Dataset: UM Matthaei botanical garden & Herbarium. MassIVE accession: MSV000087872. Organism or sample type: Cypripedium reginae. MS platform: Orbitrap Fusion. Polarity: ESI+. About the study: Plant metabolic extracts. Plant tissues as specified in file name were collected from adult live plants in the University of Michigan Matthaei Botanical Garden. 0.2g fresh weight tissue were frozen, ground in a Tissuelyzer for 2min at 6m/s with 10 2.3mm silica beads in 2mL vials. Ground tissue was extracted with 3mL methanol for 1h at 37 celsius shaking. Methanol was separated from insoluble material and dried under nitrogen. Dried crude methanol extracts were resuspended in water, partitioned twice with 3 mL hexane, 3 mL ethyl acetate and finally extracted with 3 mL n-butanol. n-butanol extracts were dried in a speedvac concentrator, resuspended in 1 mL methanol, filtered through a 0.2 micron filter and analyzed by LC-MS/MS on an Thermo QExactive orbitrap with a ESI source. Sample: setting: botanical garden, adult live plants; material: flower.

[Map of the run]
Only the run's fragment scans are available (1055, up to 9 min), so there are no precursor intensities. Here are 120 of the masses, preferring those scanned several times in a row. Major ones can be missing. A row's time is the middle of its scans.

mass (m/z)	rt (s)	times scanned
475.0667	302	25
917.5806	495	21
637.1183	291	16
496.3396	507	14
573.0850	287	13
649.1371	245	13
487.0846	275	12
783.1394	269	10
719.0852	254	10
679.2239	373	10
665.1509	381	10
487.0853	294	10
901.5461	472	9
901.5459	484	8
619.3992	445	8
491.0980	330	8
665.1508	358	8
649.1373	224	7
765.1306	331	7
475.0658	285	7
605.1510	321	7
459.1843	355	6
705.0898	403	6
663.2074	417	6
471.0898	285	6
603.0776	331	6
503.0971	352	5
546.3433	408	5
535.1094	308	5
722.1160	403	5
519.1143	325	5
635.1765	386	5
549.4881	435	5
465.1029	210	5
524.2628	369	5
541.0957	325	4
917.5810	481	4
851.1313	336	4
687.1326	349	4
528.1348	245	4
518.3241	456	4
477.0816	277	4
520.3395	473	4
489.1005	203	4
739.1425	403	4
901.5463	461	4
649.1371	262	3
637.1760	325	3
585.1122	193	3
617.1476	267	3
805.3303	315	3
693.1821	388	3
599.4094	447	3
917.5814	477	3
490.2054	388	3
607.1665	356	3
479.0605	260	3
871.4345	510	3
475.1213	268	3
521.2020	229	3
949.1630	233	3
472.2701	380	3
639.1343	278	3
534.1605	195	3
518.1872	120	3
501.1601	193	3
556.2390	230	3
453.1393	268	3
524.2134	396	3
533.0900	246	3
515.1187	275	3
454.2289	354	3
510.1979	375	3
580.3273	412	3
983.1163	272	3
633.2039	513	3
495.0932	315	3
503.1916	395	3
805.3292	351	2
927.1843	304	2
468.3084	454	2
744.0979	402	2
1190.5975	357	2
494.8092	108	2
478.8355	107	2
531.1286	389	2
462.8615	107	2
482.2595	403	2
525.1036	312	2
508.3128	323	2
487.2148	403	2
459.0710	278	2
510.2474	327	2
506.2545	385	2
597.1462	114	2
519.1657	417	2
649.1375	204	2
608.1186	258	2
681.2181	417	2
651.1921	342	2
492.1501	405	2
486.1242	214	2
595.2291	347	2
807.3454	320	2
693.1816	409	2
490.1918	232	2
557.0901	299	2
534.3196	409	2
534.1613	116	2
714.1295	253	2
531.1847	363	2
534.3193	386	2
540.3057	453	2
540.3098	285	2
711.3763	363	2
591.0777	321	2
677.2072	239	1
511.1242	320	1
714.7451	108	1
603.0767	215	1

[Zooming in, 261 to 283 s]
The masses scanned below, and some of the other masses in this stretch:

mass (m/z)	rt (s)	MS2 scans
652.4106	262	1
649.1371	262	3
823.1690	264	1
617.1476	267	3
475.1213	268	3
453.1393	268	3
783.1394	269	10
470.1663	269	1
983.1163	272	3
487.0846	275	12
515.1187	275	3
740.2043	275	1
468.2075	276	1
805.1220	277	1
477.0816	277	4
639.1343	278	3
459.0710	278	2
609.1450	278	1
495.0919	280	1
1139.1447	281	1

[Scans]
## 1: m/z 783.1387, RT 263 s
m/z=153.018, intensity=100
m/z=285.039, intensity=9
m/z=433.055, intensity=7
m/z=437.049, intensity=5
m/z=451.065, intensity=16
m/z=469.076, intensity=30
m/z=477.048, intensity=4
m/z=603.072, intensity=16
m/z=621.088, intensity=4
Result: Tentative composition C36H31O20+.
Peak formulas, by exact mass: 153.018 C7H5O4+ | 433.055 C23H13O9+ | 451.065 C23H15O10+ | 621.088 C30H21O15+ (C6H10O5 lost)

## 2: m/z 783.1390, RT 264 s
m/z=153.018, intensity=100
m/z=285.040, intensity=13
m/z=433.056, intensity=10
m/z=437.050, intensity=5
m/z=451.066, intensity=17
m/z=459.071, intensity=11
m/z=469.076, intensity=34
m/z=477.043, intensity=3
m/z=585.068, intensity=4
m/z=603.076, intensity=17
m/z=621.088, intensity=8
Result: Tentative composition C36H31O20+.
Peak formulas, by exact mass: 153.018 C7H5O4+ | 285.040 C15H9O6+ | 433.056 C23H13O9+ | 437.050 C22H13O10+ | 451.066 C23H15O10+ | 459.071 C25H15O9+ | 469.076 C23H17O11+ | 621.088 C30H21O15+ (C6H10O5 lost)

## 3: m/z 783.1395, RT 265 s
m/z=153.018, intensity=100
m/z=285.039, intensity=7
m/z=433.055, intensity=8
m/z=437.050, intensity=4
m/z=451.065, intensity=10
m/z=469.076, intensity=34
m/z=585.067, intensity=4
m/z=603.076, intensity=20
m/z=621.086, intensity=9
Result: Tentative composition C36H31O20+.
Peak formulas, by exact mass: 153.018 C7H5O4+ | 285.039 C15H9O6+ | 433.055 C23H13O9+ | 451.065 C23H15O10+ | 469.076 C23H17O11+ | 603.076 C30H19O14+ (C6H12O6 lost)

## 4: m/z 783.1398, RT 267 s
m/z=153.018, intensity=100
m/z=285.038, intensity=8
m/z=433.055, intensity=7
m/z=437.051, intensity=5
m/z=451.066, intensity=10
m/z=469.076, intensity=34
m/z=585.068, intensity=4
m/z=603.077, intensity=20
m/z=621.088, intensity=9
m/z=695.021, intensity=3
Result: Tentative composition C36H31O20+.
Peak formulas, by exact mass: 153.018 C7H5O4+ | 433.055 C23H13O9+ | 437.051 C22H13O10+ | 451.066 C23H15O10+ | 469.076 C23H17O11+ | 603.077 C30H19O14+ (C6H12O6 lost) | 621.088 C30H21O15+ (C6H10O5 lost)

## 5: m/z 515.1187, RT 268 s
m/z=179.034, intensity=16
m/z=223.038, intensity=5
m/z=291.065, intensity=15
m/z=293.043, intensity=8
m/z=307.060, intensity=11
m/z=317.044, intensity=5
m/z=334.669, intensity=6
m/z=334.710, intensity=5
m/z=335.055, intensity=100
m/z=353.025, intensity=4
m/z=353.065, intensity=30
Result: Tentative composition C25H23O12+.
Peak formulas, by exact mass: 179.034 C9H7O4+ | 291.065 C18H11O4+ | 307.060 C18H11O5+ | 335.055 C19H11O6+ (C6H12O6 lost)

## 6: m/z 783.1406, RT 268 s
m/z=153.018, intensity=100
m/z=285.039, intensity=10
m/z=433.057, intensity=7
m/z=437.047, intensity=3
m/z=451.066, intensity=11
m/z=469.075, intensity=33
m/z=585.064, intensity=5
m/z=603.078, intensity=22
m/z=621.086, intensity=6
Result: Tentative composition C36H31O20+.
Peak formulas, by exact mass: 153.018 C7H5O4+ | 285.039 C15H9O6+ | 433.057 C23H13O9+ | 451.066 C23H15O10+ | 603.078 C30H19O14+ (C6H12O6 lost)

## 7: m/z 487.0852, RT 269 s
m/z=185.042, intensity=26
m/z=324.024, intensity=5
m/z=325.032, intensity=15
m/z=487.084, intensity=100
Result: Tentatively Hyperoside, O=c1c(OC2OC(CO)C(O)C(O)C2O)c(-c2ccc(O)c(O)c2)oc2cc(O)cc(O)c12 or a related isomer (C21H20O12, [M+Na]+). Class: Flavonoids.
Peak formulas, by exact mass: 185.042 C6H10NaO5+ | 324.024 C15H9NaO7+• | 325.032 C15H10NaO7+ (C6H10O5 lost) | 487.084 C21H20NaO12+ precursor

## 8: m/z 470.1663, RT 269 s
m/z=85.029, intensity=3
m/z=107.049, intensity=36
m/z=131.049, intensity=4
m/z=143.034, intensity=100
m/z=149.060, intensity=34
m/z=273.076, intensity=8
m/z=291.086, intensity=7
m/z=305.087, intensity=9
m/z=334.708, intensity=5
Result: Ion C21H28NO11+, likely [M+NH4]+ of C21H24O11; structure open.
Peak formulas, by exact mass: 107.049 C7H7O+ | 143.034 C6H7O4+ | 149.060 C9H9O2+ | 273.076 C15H13O5+ (C6H15NO6 lost) | 291.086 C15H15O6+ (C6H13NO5 lost) | 305.087 C12H17O9+ (C9H11NO2 lost)

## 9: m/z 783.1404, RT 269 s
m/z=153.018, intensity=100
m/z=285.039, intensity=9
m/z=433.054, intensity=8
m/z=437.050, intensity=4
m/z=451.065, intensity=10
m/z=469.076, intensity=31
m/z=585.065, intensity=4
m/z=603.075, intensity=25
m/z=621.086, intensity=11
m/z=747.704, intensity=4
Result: Tentative composition C36H31O20+.
Peak formulas, by exact mass: 153.018 C7H5O4+ | 285.039 C15H9O6+ | 451.065 C23H15O10+ | 469.076 C23H17O11+

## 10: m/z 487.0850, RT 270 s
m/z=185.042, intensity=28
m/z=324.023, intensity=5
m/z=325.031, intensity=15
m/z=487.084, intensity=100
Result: Tentatively Hyperoside, O=c1c(OC2OC(CO)C(O)C(O)C2O)c(-c2ccc(O)c(O)c2)oc2cc(O)cc(O)c12 or a related isomer (C21H20O12, [M+Na]+).
Peak formulas, by exact mass: 185.042 C6H10NaO5+ | 324.023 C15H9NaO7+• | 325.031 C15H10NaO7+ (C6H10O5 lost) | 487.084 C21H20NaO12+ precursor

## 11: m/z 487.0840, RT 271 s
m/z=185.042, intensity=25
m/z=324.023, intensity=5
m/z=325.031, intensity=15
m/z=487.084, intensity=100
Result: Tentatively Hyperoside, O=c1c(OC2OC(CO)C(O)C(O)C2O)c(-c2ccc(O)c(O)c2)oc2cc(O)cc(O)c12 or a related isomer (C21H20O12, [M+Na]+). Class: Flavonoids.
Peak formulas, by exact mass: 185.042 C6H10NaO5+ | 325.031 C15H10NaO7+ (C6H10O5 lost) | 487.084 C21H20NaO12+ precursor

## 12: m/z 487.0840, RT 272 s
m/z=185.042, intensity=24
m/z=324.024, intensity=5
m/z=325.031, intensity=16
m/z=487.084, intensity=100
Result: Tentatively Hyperoside, O=c1c(OC2OC(CO)C(O)C(O)C2O)c(-c2ccc(O)c(O)c2)oc2cc(O)cc(O)c12 or a related isomer (C21H20O12, [M+Na]+).
Peak formulas, by exact mass: 185.042 C6H10NaO5+ | 324.024 C15H9NaO7+• | 325.031 C15H10NaO7+ (C6H10O5 lost) | 487.084 C21H20NaO12+ precursor

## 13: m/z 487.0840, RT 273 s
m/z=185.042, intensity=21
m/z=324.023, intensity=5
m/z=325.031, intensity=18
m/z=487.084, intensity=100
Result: Tentatively Hyperoside, O=c1c(OC2OC(CO)C(O)C(O)C2O)c(-c2ccc(O)c(O)c2)oc2cc(O)cc(O)c12 or a related isomer (C21H20O12, [M+Na]+).
Peak formulas, by exact mass: 185.042 C6H10NaO5+ | 324.023 C15H9NaO7+• | 325.031 C15H10NaO7+ (C6H10O5 lost) | 487.084 C21H20NaO12+ precursor

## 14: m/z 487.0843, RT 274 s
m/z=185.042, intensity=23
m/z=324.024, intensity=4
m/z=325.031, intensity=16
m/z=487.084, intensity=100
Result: Tentatively Hyperoside, O=c1c(OC2OC(CO)C(O)C(O)C2O)c(-c2ccc(O)c(O)c2)oc2cc(O)cc(O)c12 or a related isomer (C21H20O12, [M+Na]+). Class: Flavonoids.
Peak formulas, by exact mass: 185.042 C6H10NaO5+ | 324.024 C15H9NaO7+• | 325.031 C15H10NaO7+ (C6H10O5 lost) | 487.084 C21H20NaO12+ precursor

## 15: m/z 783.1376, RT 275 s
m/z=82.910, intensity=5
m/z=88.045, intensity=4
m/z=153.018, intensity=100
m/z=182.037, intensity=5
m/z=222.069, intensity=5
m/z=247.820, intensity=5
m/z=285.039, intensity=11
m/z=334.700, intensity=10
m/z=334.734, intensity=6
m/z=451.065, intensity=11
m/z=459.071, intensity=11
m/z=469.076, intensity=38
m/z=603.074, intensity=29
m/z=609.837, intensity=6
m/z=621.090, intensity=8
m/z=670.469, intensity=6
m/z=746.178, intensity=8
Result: Tentative composition C36H31O20+.
Peak formulas, by exact mass: 153.018 C7H5O4+ | 451.065 C23H15O10+ | 459.071 C25H15O9+ | 621.090 C30H21O15+ (C6H10O5 lost)

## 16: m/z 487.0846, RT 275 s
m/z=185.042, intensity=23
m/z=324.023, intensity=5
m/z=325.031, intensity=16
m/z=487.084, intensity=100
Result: Tentatively Hyperoside, O=c1c(OC2OC(CO)C(O)C(O)C2O)c(-c2ccc(O)c(O)c2)oc2cc(O)cc(O)c12 or a related isomer (C21H20O12, [M+Na]+).
Peak formulas, by exact mass: 185.042 C6H10NaO5+ | 325.031 C15H10NaO7+ (C6H10O5 lost) | 487.084 C21H20NaO12+ precursor

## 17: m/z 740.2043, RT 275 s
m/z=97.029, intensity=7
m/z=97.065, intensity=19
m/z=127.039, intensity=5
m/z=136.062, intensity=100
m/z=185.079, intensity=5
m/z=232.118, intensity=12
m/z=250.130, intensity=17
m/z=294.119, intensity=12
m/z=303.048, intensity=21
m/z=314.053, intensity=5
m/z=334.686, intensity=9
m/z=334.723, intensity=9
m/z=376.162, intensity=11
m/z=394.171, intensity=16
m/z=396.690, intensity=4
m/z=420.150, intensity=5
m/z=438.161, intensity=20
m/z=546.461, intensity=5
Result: By mass alone: 136.062 C5H6N5+, 127.039 C6H7O3+, 97.065 C6H9O+, 97.029 C5H5O2+. No confident formula. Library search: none.

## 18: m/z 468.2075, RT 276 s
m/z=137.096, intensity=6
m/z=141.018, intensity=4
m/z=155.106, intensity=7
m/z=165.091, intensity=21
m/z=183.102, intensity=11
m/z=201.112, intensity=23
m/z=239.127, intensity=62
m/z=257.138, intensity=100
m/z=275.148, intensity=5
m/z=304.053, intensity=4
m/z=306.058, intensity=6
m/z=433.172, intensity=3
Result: Ion C19H34NO12+, likely [M+NH4]+ of C19H30O12; structure open.
Peak formulas, by exact mass: 137.096 C9H13O+ | 141.018 C6H5O4+ | 155.106 C9H15O2+ | 165.091 C10H13O2+ | 183.102 C10H15O3+ | 201.112 C10H17O4+ | 239.127 C13H19O4+ | 257.138 C13H21O5+ | 275.148 C13H23O6+ (C6H11NO6 lost)

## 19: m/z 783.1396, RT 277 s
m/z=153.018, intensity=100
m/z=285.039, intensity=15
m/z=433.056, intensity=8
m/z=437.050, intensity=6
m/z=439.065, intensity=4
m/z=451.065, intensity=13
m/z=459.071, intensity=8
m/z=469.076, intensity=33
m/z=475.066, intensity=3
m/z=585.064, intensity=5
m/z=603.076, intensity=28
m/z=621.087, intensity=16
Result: Tentative composition C36H31O20+.
Peak formulas, by exact mass: 153.018 C7H5O4+ | 285.039 C15H9O6+ | 433.056 C23H13O9+ | 437.050 C22H13O10+ | 459.071 C25H15O9+ | 603.076 C30H19O14+ (C6H12O6 lost) | 621.087 C30H21O15+ (C6H10O5 lost)

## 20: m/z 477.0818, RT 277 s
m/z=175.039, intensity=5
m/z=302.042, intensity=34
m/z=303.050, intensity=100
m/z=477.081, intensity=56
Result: Composition C25H17O10+; not identified further.
Peak formulas, by exact mass: 175.039 C10H7O3+ | 302.042 C15H10O7+• | 303.050 C15H11O7+ (C10H6O3 lost) | 477.081 C25H17O10+ precursor

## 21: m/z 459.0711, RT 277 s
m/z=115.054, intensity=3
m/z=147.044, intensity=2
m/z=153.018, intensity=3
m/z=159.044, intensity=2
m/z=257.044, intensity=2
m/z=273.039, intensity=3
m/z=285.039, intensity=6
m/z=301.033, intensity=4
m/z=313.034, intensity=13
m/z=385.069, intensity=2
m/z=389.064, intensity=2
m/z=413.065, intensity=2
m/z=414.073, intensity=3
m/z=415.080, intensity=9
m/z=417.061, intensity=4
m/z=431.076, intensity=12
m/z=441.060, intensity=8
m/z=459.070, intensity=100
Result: Composition C25H15O9+; not identified further. Another ion of the same compound would help confirm this.
Peak formulas, by exact mass: 115.054 C9H7+ | 147.044 C9H7O2+ | 153.018 C7H5O4+ | 159.044 C10H7O2+ | 257.044 C14H9O5+ | 285.039 C15H9O6+ (C10H6O3 lost) | 413.065 C24H13O7+ (CH2O2 lost) | 414.073 C24H14O7+• | 417.061 C23H13O8+ (C2H2O lost) | 431.076 C24H15O8+ (CO lost) | 441.060 C25H13O8+ (H2O lost) | 459.070 C25H15O9+ precursor

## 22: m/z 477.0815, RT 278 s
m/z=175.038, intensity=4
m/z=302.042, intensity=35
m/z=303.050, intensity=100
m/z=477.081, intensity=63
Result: Composition C25H17O10+; not identified further.
Peak formulas, by exact mass: 302.042 C15H10O7+• | 303.050 C15H11O7+ (C10H6O3 lost) | 477.081 C25H17O10+ precursor

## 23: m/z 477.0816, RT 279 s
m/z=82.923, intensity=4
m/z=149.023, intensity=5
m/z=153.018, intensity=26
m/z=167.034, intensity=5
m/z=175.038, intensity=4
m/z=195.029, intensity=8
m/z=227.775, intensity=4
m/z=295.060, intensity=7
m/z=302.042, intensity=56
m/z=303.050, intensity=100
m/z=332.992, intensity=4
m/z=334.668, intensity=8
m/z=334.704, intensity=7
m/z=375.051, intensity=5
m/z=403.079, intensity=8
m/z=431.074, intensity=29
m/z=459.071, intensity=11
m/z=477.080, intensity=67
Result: Ion C25H17O10+, likely [M+H]+ of C25H16O10; structure open.
Peak formulas, by exact mass: 149.023 C8H5O3+ | 153.018 C7H5O4+ | 167.034 C8H7O4+ | 195.029 C9H7O5+ | 295.060 C17H11O5+ (C8H6O5 lost) | 302.042 C15H10O7+• | 303.050 C15H11O7+ (C10H6O3 lost) | 375.051 C21H11O7+ (C4H6O3 lost) | 459.071 C25H15O9+ (H2O lost) | 477.080 C25H17O10+ precursor

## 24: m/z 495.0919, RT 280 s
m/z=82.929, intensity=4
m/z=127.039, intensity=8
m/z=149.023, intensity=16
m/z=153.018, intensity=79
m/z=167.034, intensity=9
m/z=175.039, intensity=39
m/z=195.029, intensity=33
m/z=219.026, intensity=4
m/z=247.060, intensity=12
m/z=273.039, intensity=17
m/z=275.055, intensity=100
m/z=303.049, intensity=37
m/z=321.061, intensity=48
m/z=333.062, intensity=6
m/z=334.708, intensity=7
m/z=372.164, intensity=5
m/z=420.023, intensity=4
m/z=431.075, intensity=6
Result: Tentative composition C25H19O11+.
Peak formulas, by exact mass: 127.039 C6H7O3+ | 149.023 C8H5O3+ | 153.018 C7H5O4+ | 167.034 C8H7O4+ | 175.039 C10H7O3+ | 195.029 C9H7O5+ | 247.060 C13H11O5+ | 273.039 C14H9O6+ | 275.055 C14H11O6+ | 321.061 C15H13O8+ (C10H6O3 lost) | 333.062 C16H13O8+ (C9H6O3 lost)

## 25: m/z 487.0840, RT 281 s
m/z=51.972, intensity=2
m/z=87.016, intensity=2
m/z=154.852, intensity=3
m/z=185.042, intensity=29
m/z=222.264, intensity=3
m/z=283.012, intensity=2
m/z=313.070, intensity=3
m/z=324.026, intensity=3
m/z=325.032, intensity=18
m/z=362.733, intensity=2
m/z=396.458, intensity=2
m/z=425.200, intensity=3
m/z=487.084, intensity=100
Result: Composition C21H20NaO12+; not identified further.
Peak formulas, by exact mass: 185.042 C6H10NaO5+ | 313.070 C17H13O6+ (C4H7NaO6 lost) | 325.032 C15H10NaO7+ (C6H10O5 lost) | 487.084 C21H20NaO12+ precursor
Possible structures for C21H20O12 [M+Na]+ (probability): Hyperoside, O=c1c(OC2OC(CO)C(O)C(O)C2O)c(-c2ccc(O)c(O)c2)oc2cc(O)cc(O)c12: 0.14 | Isoquercitroside, O=c1c(OC2OC(C(O)CO)C(O)C2O)c(-c2ccc(O)c(O)c2)oc2cc(O)cc(O)c12: 0.07 | something else: 0.79

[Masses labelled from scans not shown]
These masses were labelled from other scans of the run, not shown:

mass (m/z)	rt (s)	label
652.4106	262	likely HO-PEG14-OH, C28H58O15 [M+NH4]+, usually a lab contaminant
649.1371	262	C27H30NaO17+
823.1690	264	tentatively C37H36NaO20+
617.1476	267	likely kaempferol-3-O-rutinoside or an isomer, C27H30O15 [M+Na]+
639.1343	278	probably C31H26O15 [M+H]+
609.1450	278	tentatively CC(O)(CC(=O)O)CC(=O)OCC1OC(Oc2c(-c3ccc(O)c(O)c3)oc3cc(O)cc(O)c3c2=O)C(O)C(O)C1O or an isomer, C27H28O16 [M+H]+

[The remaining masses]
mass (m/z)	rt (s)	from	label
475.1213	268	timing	probably [M+Na]+ of the molecule that gives 470.1663 (C21H24O11)
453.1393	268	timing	probably [M+H]+ of the molecule that gives 470.1663 (C21H24O11)
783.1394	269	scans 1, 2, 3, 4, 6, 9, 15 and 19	tentatively C36H31O20+
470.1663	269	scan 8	probably C21H24O11 [M+NH4]+
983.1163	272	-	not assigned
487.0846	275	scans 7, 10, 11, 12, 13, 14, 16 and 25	tentatively Hyperoside or an isomer, C21H20O12 [M+Na]+
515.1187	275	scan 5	tentatively C25H23O12+
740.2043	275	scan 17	not assigned
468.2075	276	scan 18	probably C19H30O12 [M+NH4]+
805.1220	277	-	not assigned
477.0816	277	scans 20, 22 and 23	probably C25H16O10 [M+H]+
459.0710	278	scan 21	probably C25H15O9+
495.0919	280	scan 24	tentatively C25H19O11+
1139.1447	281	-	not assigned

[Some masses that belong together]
- At 269 s, 3 masses probably come from one molecule, C21H24O11: 470.1663 [M+NH4]+, 453.1393 [M+H]+ and 475.1213 [M+Na]+.